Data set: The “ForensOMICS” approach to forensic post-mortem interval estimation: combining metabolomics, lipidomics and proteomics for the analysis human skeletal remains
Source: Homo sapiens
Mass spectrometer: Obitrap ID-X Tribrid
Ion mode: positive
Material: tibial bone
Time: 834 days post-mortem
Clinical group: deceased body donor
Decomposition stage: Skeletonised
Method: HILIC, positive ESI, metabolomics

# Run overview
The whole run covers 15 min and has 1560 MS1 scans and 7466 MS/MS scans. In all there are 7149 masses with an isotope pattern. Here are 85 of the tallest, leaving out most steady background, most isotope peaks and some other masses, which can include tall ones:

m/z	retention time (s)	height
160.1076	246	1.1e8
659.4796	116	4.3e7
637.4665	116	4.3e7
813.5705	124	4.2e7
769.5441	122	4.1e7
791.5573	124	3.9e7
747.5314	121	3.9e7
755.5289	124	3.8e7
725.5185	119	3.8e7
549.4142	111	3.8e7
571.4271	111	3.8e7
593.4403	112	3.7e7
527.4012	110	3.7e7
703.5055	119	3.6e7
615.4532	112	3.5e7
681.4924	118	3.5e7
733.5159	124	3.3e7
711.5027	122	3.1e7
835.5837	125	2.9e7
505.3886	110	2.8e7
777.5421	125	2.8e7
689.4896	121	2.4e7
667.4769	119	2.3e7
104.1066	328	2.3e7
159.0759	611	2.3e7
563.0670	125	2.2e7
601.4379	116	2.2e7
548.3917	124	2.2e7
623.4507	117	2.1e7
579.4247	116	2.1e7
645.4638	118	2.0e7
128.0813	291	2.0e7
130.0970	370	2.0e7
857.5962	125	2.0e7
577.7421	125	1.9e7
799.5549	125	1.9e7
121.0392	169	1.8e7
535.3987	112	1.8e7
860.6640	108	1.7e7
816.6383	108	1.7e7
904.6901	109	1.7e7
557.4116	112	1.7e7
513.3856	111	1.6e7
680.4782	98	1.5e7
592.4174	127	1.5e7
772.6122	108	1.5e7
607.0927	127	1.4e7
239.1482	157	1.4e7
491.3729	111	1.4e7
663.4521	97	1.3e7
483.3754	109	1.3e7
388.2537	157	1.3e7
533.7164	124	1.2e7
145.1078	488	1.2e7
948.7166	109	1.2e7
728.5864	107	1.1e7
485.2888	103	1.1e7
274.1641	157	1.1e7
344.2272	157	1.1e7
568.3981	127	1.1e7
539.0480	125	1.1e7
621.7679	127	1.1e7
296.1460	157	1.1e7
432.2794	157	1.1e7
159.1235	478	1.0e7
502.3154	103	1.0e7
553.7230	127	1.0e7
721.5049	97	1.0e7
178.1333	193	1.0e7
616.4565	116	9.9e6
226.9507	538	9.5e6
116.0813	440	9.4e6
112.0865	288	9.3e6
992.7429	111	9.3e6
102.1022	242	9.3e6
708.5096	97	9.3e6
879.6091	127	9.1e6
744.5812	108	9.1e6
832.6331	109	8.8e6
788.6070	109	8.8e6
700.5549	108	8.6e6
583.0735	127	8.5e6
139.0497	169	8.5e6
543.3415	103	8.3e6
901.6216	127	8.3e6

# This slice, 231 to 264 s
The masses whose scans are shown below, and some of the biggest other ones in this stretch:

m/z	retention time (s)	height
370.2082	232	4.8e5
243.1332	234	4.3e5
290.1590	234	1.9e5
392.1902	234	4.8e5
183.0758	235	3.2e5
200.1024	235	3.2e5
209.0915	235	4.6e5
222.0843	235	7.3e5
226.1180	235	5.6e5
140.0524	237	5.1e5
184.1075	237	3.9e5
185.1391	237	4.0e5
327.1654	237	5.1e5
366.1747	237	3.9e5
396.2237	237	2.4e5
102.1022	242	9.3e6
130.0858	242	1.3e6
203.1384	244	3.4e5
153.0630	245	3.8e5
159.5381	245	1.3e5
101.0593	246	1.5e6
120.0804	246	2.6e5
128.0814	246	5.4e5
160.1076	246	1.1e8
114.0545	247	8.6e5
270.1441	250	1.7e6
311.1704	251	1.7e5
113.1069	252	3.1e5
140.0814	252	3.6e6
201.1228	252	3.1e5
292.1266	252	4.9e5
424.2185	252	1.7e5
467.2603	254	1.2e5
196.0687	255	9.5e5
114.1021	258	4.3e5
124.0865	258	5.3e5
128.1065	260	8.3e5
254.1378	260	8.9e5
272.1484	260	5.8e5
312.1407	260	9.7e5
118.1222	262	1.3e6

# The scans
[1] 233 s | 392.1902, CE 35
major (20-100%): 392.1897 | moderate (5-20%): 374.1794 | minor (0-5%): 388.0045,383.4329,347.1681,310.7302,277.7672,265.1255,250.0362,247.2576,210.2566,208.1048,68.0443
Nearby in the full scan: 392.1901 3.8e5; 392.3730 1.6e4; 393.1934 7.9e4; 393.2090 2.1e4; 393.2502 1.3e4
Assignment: Ion formula probably C16H27N5NaO5+.

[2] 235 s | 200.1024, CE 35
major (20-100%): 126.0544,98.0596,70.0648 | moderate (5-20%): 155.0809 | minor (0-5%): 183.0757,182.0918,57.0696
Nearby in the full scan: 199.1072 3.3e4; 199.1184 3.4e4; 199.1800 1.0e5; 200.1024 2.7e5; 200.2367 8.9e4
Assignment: [M+H]+ of C8H13N3O3; a weak lead is N-(2-amino-2-oxoethyl)-1-formylpyrrolidine-2-carboxamide, NC(=O)CNC(=O)C1CCCN1C=O or something close to it. Likely class: Carboxylic acids and derivatives.
Fragment ions: m/z 70.0648 C4H8N+; m/z 98.0596 C5H8NO+; m/z 126.0544 C6H8NO2+ loss of C2H6N2O; m/z 155.0809 C7H11N2O2+ loss of CH3NO; m/z 183.0757 C8H11N2O3+ loss of NH3

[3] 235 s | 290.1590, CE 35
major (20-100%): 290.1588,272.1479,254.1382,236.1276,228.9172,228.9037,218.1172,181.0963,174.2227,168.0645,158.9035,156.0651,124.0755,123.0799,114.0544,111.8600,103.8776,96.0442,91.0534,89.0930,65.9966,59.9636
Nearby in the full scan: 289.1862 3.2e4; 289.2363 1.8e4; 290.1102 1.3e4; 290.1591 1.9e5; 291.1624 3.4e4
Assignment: Ion formula probably C13H24NO6+.
Candidates for C13H23NO6 [M+H]+, with the chance of each: CCCC(O)C(O)CCC(=O)C1(O)C(=O)NC(C)C1O (in silico) (10%); CCOC1OC2COC(C)(C)OC2C(O)C1NC(C)=O (7%); something else (83%)
Fragment ions: m/z 65.9966 C3NO+; m/z 91.0534 C7H7+; m/z 96.0442 C5H6NO+; m/z 114.0544 C5H8NO2+; m/z 123.0799 C8H11O+; m/z 124.0755 C7H10NO+; m/z 156.0651 C7H10NO3+; m/z 218.1172 C13H16NO2+; m/z 236.1276 C13H18NO3+ loss of 3 H2O; m/z 254.1382 C13H20NO4+ loss of 2 H2O; m/z 272.1479 C13H22NO5+ loss of H2O; m/z 290.1588 C13H24NO6+ (precursor)

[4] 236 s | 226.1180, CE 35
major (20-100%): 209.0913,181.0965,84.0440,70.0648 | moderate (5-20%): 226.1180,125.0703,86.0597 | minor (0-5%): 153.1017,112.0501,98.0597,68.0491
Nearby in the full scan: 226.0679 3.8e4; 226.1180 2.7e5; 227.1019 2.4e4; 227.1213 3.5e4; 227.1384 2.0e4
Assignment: Ion C10H16N3O3+, likely [M+H]+ of C10H15N3O3; structure open.
Candidates for C10H15N3O3 [M+H]+, with the chance of each: NC(=O)CCC1NC(=O)C2CCCN2C1=O (in silico) (20%); NC(=O)C1CCC(=O)N2CCCC2C(=O)N1 (4%); NC(=O)C1CCCN1C(=O)C1CCC(=O)N1 (3%); something else (73%)
Fragment ions: m/z 70.0648 C4H8N+; m/z 84.0440 C4H6NO+; m/z 86.0597 C4H8NO+; m/z 98.0597 C5H8NO+; m/z 112.0501 C4H6N3O+; m/z 125.0703 C6H9N2O+; m/z 181.0965 C9H13N2O2+ loss of CH3NO; m/z 209.0913 C10H13N2O3+ loss of NH3; m/z 226.1180 C10H16N3O3+ (precursor)

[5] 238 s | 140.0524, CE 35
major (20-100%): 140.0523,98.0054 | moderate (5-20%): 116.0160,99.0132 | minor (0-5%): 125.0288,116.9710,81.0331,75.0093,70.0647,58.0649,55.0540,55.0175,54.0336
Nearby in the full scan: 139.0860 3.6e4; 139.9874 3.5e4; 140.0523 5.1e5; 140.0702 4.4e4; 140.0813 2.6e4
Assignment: Ion formula probably C7H10NS+.
Fragment ions: m/z 54.0336 C3H4N+ loss of C4H6S; m/z 55.0540 C4H7+ loss of C3H3NS; m/z 58.0649 C3H8N+ loss of C4H2S; m/z 70.0647 C4H8N+ loss of C3H2S; m/z 98.0054 C4H4NS+ loss of C3H6; m/z 140.0523 C7H10NS+ (precursor)

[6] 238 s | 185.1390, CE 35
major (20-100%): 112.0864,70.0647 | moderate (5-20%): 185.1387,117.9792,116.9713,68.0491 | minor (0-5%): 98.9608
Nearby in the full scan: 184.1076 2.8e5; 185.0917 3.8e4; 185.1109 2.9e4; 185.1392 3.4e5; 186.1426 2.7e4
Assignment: The ion is C8H17N4O+.
Fragment ions: m/z 68.0491 C4H6N+; m/z 70.0647 C4H8N+; m/z 112.0864 C5H10N3+ loss of C3H7NO; m/z 185.1387 C8H17N4O+ (precursor)

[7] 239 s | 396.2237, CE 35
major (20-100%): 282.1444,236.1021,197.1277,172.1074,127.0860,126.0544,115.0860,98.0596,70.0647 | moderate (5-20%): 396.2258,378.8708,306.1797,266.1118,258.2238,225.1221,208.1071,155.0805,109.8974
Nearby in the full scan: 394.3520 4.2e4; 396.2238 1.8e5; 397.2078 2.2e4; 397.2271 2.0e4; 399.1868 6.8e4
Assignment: Ion C18H30N5O5+, likely [M+H]+ of C18H29N5O5; structure open.
Fragment ions: m/z 70.0647 C4H8N+; m/z 98.0596 C5H8NO+; m/z 115.0860 C5H11N2O+; m/z 126.0544 C6H8NO2+; m/z 127.0860 C6H11N2O+; m/z 155.0805 C7H11N2O2+; m/z 172.1074 C7H14N3O2+; m/z 197.1277 C10H17N2O2+; m/z 208.1071 C10H14N3O2+; m/z 225.1221 C11H17N2O3+; m/z 236.1021 C11H14N3O3+; m/z 266.1118 C12H16N3O4+; m/z 306.1797 C16H24N3O3+ loss of C2H6N2O2; m/z 396.2258 C18H30N5O5+ (precursor)

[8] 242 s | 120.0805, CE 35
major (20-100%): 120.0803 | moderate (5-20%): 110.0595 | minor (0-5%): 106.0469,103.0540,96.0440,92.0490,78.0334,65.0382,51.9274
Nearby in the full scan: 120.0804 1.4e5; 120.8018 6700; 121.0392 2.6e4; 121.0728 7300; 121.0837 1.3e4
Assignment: The ion is C8H10N+.

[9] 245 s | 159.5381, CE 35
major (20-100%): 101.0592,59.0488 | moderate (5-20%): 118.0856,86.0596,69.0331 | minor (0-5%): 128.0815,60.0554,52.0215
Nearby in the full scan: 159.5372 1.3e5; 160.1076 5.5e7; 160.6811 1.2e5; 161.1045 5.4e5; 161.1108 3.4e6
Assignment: Not annotated. The spectrum may be mixed.

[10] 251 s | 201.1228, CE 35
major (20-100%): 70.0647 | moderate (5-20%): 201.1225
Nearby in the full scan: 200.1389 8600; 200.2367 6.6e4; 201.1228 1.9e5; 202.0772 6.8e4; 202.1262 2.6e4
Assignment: The ion is C9H17N2O3+. This scan alone may not settle the call.
Fragment ions: m/z 70.0647 C4H8N+; m/z 201.1225 C9H17N2O3+ (precursor)

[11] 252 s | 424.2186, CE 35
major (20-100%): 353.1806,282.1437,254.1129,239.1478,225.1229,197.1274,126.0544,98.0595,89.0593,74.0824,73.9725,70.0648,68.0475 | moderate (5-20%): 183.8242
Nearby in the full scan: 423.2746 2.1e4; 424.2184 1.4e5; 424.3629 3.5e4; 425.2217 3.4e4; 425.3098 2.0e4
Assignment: Unknown.

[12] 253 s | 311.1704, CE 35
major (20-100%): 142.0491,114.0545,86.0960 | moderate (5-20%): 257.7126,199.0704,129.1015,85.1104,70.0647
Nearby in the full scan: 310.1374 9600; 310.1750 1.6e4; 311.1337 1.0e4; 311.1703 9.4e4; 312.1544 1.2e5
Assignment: Ion formula probably C14H23N4O4+.
Fragment ions: m/z 70.0647 C4H8N+; m/z 86.0960 C5H12N+; m/z 114.0545 C5H8NO2+; m/z 129.1015 C6H13N2O+; m/z 142.0491 C6H8NO3+; m/z 199.0704 C8H11N2O4+

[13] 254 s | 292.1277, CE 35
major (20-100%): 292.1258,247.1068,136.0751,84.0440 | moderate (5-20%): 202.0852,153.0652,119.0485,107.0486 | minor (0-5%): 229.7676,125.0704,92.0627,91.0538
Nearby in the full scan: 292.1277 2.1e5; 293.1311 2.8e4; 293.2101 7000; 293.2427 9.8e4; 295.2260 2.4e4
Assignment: Ion formula probably C14H18N3O4+.
Fragment ions: m/z 84.0440 C4H6NO+; m/z 107.0486 C7H7O+; m/z 119.0485 C8H7O+; m/z 136.0751 C8H10NO+; m/z 153.0652 C7H9N2O2+; m/z 202.0852 C12H12NO2+ loss of C2H6N2O2; m/z 247.1068 C13H15N2O3+ loss of CH3NO; m/z 292.1258 C14H18N3O4+ (precursor)

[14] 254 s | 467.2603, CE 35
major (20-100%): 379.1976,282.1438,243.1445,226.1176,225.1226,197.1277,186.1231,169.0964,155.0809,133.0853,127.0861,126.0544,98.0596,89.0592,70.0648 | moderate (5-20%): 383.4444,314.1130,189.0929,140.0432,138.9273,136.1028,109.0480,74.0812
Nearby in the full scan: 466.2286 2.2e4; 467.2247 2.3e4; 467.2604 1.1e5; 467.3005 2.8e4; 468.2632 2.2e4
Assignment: Unassigned.

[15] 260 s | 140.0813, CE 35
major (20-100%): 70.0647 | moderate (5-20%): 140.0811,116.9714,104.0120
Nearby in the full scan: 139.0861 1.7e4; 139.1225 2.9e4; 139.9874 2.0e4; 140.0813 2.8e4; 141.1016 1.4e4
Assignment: Ion C6H10N3O+, likely [M+H]+ of C6H9N3O; structure open. The spectrum may be mixed.
Fragment ions: m/z 70.0647 C4H8N+ loss of C2H2N2O; m/z 140.0811 C6H10N3O+ (precursor)

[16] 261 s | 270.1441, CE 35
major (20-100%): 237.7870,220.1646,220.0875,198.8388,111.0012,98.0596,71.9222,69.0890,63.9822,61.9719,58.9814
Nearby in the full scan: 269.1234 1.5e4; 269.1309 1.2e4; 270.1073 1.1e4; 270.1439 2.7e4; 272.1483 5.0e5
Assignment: The ion is C12H20N3O4+. This scan alone may not settle the call. Much of the strong signal is not assigned to this ion.

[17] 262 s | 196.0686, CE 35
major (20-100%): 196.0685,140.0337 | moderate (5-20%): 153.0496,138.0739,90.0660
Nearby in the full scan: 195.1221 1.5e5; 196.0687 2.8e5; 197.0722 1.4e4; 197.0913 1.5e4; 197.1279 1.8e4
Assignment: The ion is C6H11N3NaO3+. Another ion of the same compound would help confirm this.
Fragment ions: m/z 140.0337 C6H6NO3+; m/z 196.0685 C6H11N3NaO3+ (precursor)

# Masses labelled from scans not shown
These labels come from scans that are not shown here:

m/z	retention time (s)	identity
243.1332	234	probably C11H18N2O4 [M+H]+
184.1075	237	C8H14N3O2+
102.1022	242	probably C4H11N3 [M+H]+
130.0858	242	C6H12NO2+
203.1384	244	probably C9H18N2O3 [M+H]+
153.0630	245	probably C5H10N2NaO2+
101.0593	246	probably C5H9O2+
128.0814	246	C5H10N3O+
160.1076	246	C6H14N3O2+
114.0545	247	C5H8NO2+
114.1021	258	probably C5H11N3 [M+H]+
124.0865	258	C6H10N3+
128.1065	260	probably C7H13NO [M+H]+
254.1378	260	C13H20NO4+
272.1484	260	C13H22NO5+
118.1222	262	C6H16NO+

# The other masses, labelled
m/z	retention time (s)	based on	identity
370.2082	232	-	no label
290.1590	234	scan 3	tentatively C13H24NO6+
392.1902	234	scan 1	tentatively C16H27N5NaO5+
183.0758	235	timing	probably [M+H-NH3]+ of the molecule that gives 200.1024 (C8H13N3O3)
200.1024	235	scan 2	tentatively N-(2-amino-2-oxoethyl)-1-formylpyrrolidine-2-carboxamide or an isomer, C8H13N3O3 [M+H]+
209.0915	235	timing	probably [M+H-NH3]+ of the molecule that gives 226.1180 (C10H15N3O3)
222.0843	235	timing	probably [M+Na]+ of the molecule that gives 200.1024 (C8H13N3O3)
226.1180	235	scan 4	probably C10H15N3O3 [M+H]+
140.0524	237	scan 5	tentatively C7H10NS+
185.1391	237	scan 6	C8H17N4O+
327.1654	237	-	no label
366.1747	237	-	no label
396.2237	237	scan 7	probably C18H29N5O5 [M+H]+
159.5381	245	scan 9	no label
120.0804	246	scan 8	probably C8H10N+
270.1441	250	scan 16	probably C12H20N3O4+ (the spectrum may be mixed)
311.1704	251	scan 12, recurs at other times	tentatively C14H23N4O4+ (perhaps background, or a peak's tail)
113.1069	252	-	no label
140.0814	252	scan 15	probably C6H9N3O [M+H]+ (the spectrum may be mixed)
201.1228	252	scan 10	probably C9H17N2O3+
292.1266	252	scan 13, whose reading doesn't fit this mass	no label
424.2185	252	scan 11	no label
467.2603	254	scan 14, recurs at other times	no label (perhaps background, or a peak's tail)
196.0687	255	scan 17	probably C6H11N3NaO3+
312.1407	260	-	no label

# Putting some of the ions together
- At 235 s, 3 masses probably come from one molecule, tentatively N-(2-amino-2-oxoethyl)-1-formylpyrrolidine-2-carboxamide or an isomer (C8H13N3O3): 200.1024 [M+H]+, 222.0843 [M+Na]+ and 183.0758 [M+H-NH3]+.
- At 235 s, 2 masses probably come from one molecule, C10H15N3O3: 226.1180 [M+H]+ and 209.0915 [M+H-NH3]+.